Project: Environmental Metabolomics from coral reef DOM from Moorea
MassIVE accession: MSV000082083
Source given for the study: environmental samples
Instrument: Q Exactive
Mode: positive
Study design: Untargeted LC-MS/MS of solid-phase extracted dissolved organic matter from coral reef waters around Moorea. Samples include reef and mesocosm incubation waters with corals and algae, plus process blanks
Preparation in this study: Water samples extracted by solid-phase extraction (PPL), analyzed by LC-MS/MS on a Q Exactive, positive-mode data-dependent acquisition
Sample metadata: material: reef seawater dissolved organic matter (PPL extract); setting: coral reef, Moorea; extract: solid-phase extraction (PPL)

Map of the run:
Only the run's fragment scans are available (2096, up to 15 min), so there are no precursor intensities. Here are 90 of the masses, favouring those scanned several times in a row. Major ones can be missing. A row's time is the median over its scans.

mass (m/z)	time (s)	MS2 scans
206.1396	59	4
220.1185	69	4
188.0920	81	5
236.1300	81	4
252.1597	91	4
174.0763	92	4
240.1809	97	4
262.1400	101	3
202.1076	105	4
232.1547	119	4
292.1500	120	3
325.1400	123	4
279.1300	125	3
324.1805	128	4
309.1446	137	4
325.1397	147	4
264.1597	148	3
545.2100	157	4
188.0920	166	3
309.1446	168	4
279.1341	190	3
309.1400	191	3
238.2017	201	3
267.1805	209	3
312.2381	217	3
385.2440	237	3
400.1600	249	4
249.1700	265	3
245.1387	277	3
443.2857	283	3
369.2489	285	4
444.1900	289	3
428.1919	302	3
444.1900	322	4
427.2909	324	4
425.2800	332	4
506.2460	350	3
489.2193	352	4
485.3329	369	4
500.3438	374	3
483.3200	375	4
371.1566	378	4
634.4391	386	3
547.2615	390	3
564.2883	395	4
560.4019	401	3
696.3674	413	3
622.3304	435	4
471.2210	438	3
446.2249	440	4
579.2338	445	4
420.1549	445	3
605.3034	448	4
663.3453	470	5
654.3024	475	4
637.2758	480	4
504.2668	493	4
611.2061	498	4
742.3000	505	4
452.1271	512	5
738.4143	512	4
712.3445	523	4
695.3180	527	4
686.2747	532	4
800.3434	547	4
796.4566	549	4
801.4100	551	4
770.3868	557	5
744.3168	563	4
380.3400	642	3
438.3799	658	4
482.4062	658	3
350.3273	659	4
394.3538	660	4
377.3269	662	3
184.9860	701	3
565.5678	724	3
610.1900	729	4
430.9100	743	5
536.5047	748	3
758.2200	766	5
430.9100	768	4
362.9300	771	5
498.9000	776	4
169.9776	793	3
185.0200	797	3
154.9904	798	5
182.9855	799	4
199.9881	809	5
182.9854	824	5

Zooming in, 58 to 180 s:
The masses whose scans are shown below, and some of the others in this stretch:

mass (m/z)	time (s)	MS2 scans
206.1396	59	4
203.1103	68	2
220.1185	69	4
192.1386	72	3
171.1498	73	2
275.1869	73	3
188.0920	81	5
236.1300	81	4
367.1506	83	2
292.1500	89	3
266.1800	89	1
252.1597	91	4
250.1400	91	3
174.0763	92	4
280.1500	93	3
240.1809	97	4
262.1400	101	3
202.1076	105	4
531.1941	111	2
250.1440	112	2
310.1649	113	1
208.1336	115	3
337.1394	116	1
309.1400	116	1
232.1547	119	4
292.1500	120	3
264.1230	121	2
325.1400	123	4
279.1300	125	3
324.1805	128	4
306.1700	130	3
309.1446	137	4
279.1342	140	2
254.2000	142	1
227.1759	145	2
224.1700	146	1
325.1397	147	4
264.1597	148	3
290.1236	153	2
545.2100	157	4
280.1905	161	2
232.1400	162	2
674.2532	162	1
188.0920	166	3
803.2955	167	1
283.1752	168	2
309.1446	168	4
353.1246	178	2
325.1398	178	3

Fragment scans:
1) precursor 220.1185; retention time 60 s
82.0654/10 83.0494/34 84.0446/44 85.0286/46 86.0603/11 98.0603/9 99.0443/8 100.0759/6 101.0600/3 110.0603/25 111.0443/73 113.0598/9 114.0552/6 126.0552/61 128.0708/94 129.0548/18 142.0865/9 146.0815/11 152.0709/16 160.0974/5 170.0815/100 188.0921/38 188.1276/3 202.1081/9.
Ion C9H18NO5+, likely [M+H]+ of C9H17NO5; structure open. (p = 0.99). Likely class: Organooxygen compounds.
Peak assignments: 202.1081: C9H16NO4+ (loss of H2O); 188.0921: C8H14NO4+ (loss of CH4O); 170.0815: C8H12NO3+; 160.0974: C7H14NO3+ (loss of C2H4O2); 152.0709: C8H10NO2+; 146.0815: C6H12NO3+ (loss of C3H6O2); 142.0865: C7H12NO2+ (loss of C2H6O3); 129.0548: C6H9O3+ (loss of C3H9NO2); 128.0708: C6H10NO2+ (loss of C3H8O3); 126.0552: C6H8NO2+; 114.0552: C5H8NO2+; 113.0598: C6H9O2+; 111.0443: C6H7O2+; 110.0603: C6H8NO+; 100.0759: C5H10NO+; 99.0443: C5H7O2+; 98.0603: C5H8NO+; 86.0603: C4H8NO+; 85.0286: C4H5O2+; 84.0446: C4H6NO+; 83.0494: C5H7O+; 82.0654: C5H8N+

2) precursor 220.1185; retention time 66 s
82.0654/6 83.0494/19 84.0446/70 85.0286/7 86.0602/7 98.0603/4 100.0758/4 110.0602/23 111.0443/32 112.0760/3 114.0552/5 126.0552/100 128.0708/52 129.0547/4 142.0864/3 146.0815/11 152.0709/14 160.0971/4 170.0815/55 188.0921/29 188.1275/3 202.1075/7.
Ion C9H18NO5+, likely [M+H]+ of C9H17NO5; structure open. (p = 0.99). Likely class: Organooxygen compounds.
Peak assignments: 202.1075: C9H16NO4+ (loss of H2O); 188.0921: C8H14NO4+ (loss of CH4O); 170.0815: C8H12NO3+; 160.0971: C7H14NO3+ (loss of C2H4O2); 152.0709: C8H10NO2+; 146.0815: C6H12NO3+ (loss of C3H6O2); 128.0708: C6H10NO2+ (loss of C3H8O3); 126.0552: C6H8NO2+; 114.0552: C5H8NO2+; 111.0443: C6H7O2+; 110.0602: C6H8NO+; 86.0602: C4H8NO+; 85.0286: C4H5O2+; 84.0446: C4H6NO+; 83.0494: C5H7O+; 82.0654: C5H8N+

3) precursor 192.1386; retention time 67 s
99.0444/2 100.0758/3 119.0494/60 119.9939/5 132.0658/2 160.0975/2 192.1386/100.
The ion is C12H18NO+. (p = 1.00). Likely class: Benzene and substituted derivatives.
Peak assignments: 192.1386: C12H18NO+ (precursor); 119.0494: C8H7O+ (loss of C4H11N); 100.0758: C5H10NO+ (loss of C7H8)

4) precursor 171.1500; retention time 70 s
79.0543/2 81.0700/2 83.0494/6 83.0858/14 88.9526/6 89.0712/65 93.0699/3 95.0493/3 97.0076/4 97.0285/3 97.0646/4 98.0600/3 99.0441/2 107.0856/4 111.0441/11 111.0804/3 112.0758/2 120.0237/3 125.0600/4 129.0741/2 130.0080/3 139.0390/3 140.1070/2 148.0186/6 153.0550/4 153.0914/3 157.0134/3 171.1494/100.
Ion C9H19N2O+, likely [M+H]+ of C9H18N2O; structure open. (p = 0.95).
Peak assignments: 171.1494: C9H19N2O+ (precursor); 107.0856: C8H11+; 98.0600: C5H8NO+ (loss of C4H11N); 97.0646: C6H9O+ (loss of C3H10N2); 93.0699: C7H9+; 89.0712: C3H9N2O+ (loss of C6H10); 83.0858: C6H11+ (loss of C3H8N2O); 83.0494: C5H7O+ (loss of C4H12N2)

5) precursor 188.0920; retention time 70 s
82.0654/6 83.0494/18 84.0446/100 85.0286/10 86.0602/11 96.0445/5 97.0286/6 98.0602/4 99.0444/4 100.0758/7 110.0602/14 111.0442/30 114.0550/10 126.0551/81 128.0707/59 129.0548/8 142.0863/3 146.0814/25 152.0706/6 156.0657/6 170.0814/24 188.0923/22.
The ion is C8H14NO4+. (p = 1.00). Likely class: Organooxygen compounds. May be an in-source fragment.
Peak assignments: 188.0923: C8H14NO4+ (precursor); 170.0814: C8H12NO3+ (loss of H2O); 156.0657: C7H10NO3+ (loss of CH4O); 152.0706: C8H10NO2+ (loss of 2 H2O); 146.0814: C6H12NO3+ (loss of C2H2O); 129.0548: C6H9O3+ (loss of C2H5NO); 128.0707: C6H10NO2+ (loss of C2H4O2); 126.0551: C6H8NO2+ (loss of C2H6O2); 114.0550: C5H8NO2+ (loss of C3H6O2); 111.0442: C6H7O2+ (loss of C2H7NO2); 110.0602: C6H8NO+ (loss of C2H6O3); 100.0758: C5H10NO+ (loss of C3H4O3); 98.0602: C5H8NO+ (loss of C3H6O3); 97.0286: C5H5O2+ (loss of C3H9NO2); 96.0445: C5H6NO+ (loss of C3H8O3); 86.0602: C4H8NO+; 85.0286: C4H5O2+; 84.0446: C4H6NO+; 83.0494: C5H7O+; 82.0654: C5H8N+

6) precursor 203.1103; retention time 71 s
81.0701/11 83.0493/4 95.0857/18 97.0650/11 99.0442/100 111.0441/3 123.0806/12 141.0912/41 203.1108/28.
Tentative composition C10H19O2S+. (p = 0.82).
Peak assignments: 203.1108: C10H19O2S+ (precursor); 141.0912: C8H13O2+ (loss of C2H6S); 123.0806: C8H11O+; 99.0442: C5H7O2+; 97.0650: C6H9O+; 95.0857: C7H11+; 81.0701: C6H9+

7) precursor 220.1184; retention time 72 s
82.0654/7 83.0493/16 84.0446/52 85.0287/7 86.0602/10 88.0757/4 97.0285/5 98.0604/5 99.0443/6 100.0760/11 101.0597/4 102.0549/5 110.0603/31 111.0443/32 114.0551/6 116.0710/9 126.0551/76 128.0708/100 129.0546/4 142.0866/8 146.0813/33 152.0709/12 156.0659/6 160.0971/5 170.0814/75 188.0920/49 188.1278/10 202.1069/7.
Ion C9H18NO5+, likely [M+H]+ of C9H17NO5; structure open. (p = 0.99). Likely class: Organooxygen compounds.
Peak assignments: 202.1069: C9H16NO4+ (loss of H2O); 188.0920: C8H14NO4+ (loss of CH4O); 170.0814: C8H12NO3+; 160.0971: C7H14NO3+ (loss of C2H4O2); 156.0659: C7H10NO3+; 152.0709: C8H10NO2+; 146.0813: C6H12NO3+ (loss of C3H6O2); 142.0866: C7H12NO2+ (loss of C2H6O3); 129.0546: C6H9O3+ (loss of C3H9NO2); 128.0708: C6H10NO2+ (loss of C3H8O3); 126.0551: C6H8NO2+; 116.0710: C5H10NO2+; 114.0551: C5H8NO2+; 111.0443: C6H7O2+; 110.0603: C6H8NO+; 102.0549: C4H8NO2+; 101.0597: C5H9O2+; 100.0760: C5H10NO+; 99.0443: C5H7O2+; 98.0604: C5H8NO+; 97.0285: C5H5O2+; 88.0757: C4H10NO+; 86.0602: C4H8NO+; 85.0287: C4H5O2+; 84.0446: C4H6NO+; 83.0493: C5H7O+; 82.0654: C5H8N+

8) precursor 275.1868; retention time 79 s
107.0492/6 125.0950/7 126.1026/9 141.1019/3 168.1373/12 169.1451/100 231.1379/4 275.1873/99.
Candidate ion formulas, none certain: C15H23N4O+, score 0.68. The first would be C15H22N4O as [M+H]+. Under C15H23N4O+: fragment formulas: 169.1451 C8H17N4+, 126.1026 C6H12N3+, 107.0492 C7H7O+. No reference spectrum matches.

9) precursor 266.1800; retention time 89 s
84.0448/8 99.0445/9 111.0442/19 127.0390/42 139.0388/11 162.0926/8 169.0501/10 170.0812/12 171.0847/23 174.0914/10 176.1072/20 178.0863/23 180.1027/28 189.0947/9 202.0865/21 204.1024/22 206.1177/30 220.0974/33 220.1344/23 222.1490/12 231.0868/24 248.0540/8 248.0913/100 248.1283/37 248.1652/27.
Formula: undetermined. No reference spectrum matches.

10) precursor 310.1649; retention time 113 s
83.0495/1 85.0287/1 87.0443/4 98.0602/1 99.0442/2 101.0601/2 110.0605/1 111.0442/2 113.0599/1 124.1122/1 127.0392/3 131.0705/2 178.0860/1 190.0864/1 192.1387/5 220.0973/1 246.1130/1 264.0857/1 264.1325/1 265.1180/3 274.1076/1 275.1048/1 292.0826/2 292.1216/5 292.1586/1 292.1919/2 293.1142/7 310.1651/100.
The ion is C16H24NO5+. This ion alone may not settle the call. (p = 0.91).
Peak assignments: 310.1651: C16H24NO5+ (precursor); 246.1130: C14H16NO3+; 220.0973: C12H14NO3+ (loss of C4H10O2); 192.1387: C12H18NO+; 190.0864: C11H12NO2+; 178.0860: C10H12NO2+; 131.0705: C6H11O3+; 127.0392: C6H7O3+; 124.1122: C8H14N+; 113.0599: C6H9O2+; 111.0442: C6H7O2+; 110.0605: C6H8NO+; 101.0601: C5H9O2+; 99.0442: C5H7O2+; 98.0602: C5H8NO+; 87.0443: C4H7O2+; 85.0287: C4H5O2+; 83.0495: C5H7O+

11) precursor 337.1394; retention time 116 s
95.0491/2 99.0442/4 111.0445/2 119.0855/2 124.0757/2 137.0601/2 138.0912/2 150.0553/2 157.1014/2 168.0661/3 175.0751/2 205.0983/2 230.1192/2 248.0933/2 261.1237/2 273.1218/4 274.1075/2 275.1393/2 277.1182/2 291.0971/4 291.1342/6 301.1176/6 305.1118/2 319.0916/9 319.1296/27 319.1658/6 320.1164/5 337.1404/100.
Ion C16H21N2O6+, likely [M+H]+ of C16H20N2O6; structure open. (p = 0.75).
Peak assignments: 337.1404: C16H21N2O6+ (precursor); 319.1296: C16H19N2O5+ (loss of H2O); 291.1342: C15H19N2O4+ (loss of CH2O2); 277.1182: C14H17N2O4+ (loss of C2H4O2); 275.1393: C15H19N2O3+ (loss of CH2O3); 274.1075: C15H16NO4+ (loss of CH5NO2); 273.1218: C12H19NO6+•; 261.1237: C14H17N2O3+ (loss of C2H4O3); 205.0983: C11H13N2O2+; 175.0751: C11H11O2+; 168.0661: C8H10NO3+; 157.1014: C12H13+; 150.0553: C8H8NO2+; 138.0912: C8H12NO+; 137.0601: C8H9O2+; 124.0757: C7H10NO+; 119.0855: C9H11+; 111.0445: C6H7O2+; 99.0442: C5H7O2+; 95.0491: C6H7O+

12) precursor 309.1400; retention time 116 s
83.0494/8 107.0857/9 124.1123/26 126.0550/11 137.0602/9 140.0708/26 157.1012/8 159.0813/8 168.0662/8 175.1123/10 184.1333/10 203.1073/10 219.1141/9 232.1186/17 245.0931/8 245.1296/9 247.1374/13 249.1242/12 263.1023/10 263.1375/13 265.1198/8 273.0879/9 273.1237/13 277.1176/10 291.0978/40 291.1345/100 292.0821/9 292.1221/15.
By mass alone: 157.1012 C12H13+, 140.0708 C7H10NO2+, 126.0550 C6H8NO2+, 124.1123 C8H14N+, 107.0857 C8H11+, 83.0494 C5H7O+. Formula: undetermined. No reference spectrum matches.

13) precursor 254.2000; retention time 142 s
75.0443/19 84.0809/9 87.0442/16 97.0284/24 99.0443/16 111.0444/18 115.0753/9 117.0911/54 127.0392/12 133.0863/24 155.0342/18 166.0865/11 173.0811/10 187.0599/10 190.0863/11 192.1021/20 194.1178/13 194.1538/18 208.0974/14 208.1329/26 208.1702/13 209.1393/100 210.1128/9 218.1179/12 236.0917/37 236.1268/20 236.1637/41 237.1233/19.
Formula: undetermined. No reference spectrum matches.

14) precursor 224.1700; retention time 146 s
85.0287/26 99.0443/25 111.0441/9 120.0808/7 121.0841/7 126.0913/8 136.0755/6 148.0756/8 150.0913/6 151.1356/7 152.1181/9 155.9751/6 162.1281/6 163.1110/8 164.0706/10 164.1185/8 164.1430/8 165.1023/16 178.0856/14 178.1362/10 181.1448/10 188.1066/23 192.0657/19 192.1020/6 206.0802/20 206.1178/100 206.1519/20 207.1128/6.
Formula: undetermined. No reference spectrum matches.

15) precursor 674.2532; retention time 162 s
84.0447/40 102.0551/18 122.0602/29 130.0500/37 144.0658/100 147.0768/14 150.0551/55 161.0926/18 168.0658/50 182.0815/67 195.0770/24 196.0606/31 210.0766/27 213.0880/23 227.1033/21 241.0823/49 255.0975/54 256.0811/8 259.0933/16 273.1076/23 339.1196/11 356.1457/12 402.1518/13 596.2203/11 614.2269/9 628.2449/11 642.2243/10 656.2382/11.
Ion C27H40N5O15+, likely [M+H]+ of C27H39N5O15; structure open. (p = 0.75).
Peak assignments: 596.2203: C25H34N5O12+ (loss of C2H6O3); 402.1518: C16H24N3O9+; 356.1457: C15H22N3O7+; 339.1196: C15H19N2O7+; 273.1076: C9H15N5O5+•; 259.0933: C10H15N2O6+; 255.0975: C11H15N2O5+; 241.0823: C10H13N2O5+; 227.1033: C10H15N2O4+; 213.0880: C9H13N2O4+; 210.0766: C10H12NO4+; 196.0606: C9H10NO4+; 195.0770: C9H11N2O3+; 182.0815: C9H12NO3+; 168.0658: C8H10NO3+; 161.0926: C6H13N2O3+; 150.0551: C8H8NO2+; 147.0768: C5H11N2O3+; 144.0658: C6H10NO3+; 130.0500: C5H8NO3+; 122.0602: C7H8NO+; 102.0551: C4H8NO2+; 84.0447: C4H6NO+

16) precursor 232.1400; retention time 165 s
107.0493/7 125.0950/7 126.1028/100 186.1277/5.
By mass alone: 126.1028 C6H12N3+. Formula: undetermined. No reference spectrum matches.

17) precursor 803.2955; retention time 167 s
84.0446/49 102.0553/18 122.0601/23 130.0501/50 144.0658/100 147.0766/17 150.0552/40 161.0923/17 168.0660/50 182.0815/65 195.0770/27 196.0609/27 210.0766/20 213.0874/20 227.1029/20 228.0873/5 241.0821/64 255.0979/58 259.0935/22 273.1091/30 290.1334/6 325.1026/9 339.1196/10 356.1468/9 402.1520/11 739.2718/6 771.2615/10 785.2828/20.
Tentative composition C32H47N6O18+. (p = 0.52).
Peak assignments: 785.2828: C32H45N6O17+ (loss of H2O); 402.1520: C16H24N3O9+; 356.1468: C15H22N3O7+; 255.0979: C11H15N2O5+; 241.0821: C10H13N2O5+; 228.0873: C10H14NO5+; 227.1029: C10H15N2O4+; 213.0874: C9H13N2O4+; 210.0766: C10H12NO4+; 196.0609: C9H10NO4+; 195.0770: C9H11N2O3+; 182.0815: C9H12NO3+; 168.0660: C8H10NO3+; 161.0923: C6H13N2O3+; 150.0552: C8H8NO2+; 147.0766: C5H11N2O3+; 144.0658: C6H10NO3+; 130.0501: C5H8NO3+; 122.0601: C7H8NO+; 102.0553: C4H8NO2+; 84.0446: C4H6NO+

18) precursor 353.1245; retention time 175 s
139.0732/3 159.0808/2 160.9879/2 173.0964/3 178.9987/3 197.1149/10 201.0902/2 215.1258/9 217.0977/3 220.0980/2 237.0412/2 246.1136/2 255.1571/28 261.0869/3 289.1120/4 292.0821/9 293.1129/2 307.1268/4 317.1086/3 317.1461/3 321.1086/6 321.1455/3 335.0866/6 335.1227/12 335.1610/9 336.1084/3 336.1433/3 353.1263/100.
Tentative composition C12H26NaO8S+. A better scan would help confirm this.

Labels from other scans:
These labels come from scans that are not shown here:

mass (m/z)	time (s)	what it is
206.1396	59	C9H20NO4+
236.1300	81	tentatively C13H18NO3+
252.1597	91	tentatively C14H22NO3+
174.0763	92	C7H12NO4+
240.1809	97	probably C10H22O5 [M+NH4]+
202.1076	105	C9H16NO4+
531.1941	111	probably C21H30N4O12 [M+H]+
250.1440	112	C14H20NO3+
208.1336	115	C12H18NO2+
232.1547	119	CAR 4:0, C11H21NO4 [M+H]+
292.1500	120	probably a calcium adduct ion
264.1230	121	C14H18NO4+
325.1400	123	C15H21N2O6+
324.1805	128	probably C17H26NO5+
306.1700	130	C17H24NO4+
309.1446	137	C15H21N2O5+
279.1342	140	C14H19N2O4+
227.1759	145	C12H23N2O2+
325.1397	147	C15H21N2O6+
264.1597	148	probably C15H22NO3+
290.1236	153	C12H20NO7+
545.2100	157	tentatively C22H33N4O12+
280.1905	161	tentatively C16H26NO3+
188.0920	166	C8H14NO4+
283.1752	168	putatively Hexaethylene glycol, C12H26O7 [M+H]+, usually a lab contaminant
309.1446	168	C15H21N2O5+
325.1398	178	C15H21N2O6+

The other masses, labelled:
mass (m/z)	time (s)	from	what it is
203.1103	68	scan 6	tentatively C10H19O2S+
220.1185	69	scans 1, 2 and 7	probably C9H17NO5 [M+H]+
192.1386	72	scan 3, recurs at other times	C12H18NO+ (perhaps background, or a peak's tail)
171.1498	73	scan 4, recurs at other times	probably C9H18N2O [M+H]+ (perhaps background, or a peak's tail)
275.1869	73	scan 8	unknown
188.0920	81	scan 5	C8H14NO4+
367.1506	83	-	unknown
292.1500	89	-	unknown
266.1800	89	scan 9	unknown
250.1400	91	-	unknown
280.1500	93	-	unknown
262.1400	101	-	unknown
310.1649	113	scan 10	probably C16H24NO5+
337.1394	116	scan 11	probably C16H20N2O6 [M+H]+
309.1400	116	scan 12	unknown
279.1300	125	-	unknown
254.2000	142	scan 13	unknown
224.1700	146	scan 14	unknown
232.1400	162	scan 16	unknown
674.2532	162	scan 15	probably C27H39N5O15 [M+H]+
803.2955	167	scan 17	tentatively C32H47N6O18+
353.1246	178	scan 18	tentatively C12H26NaO8S+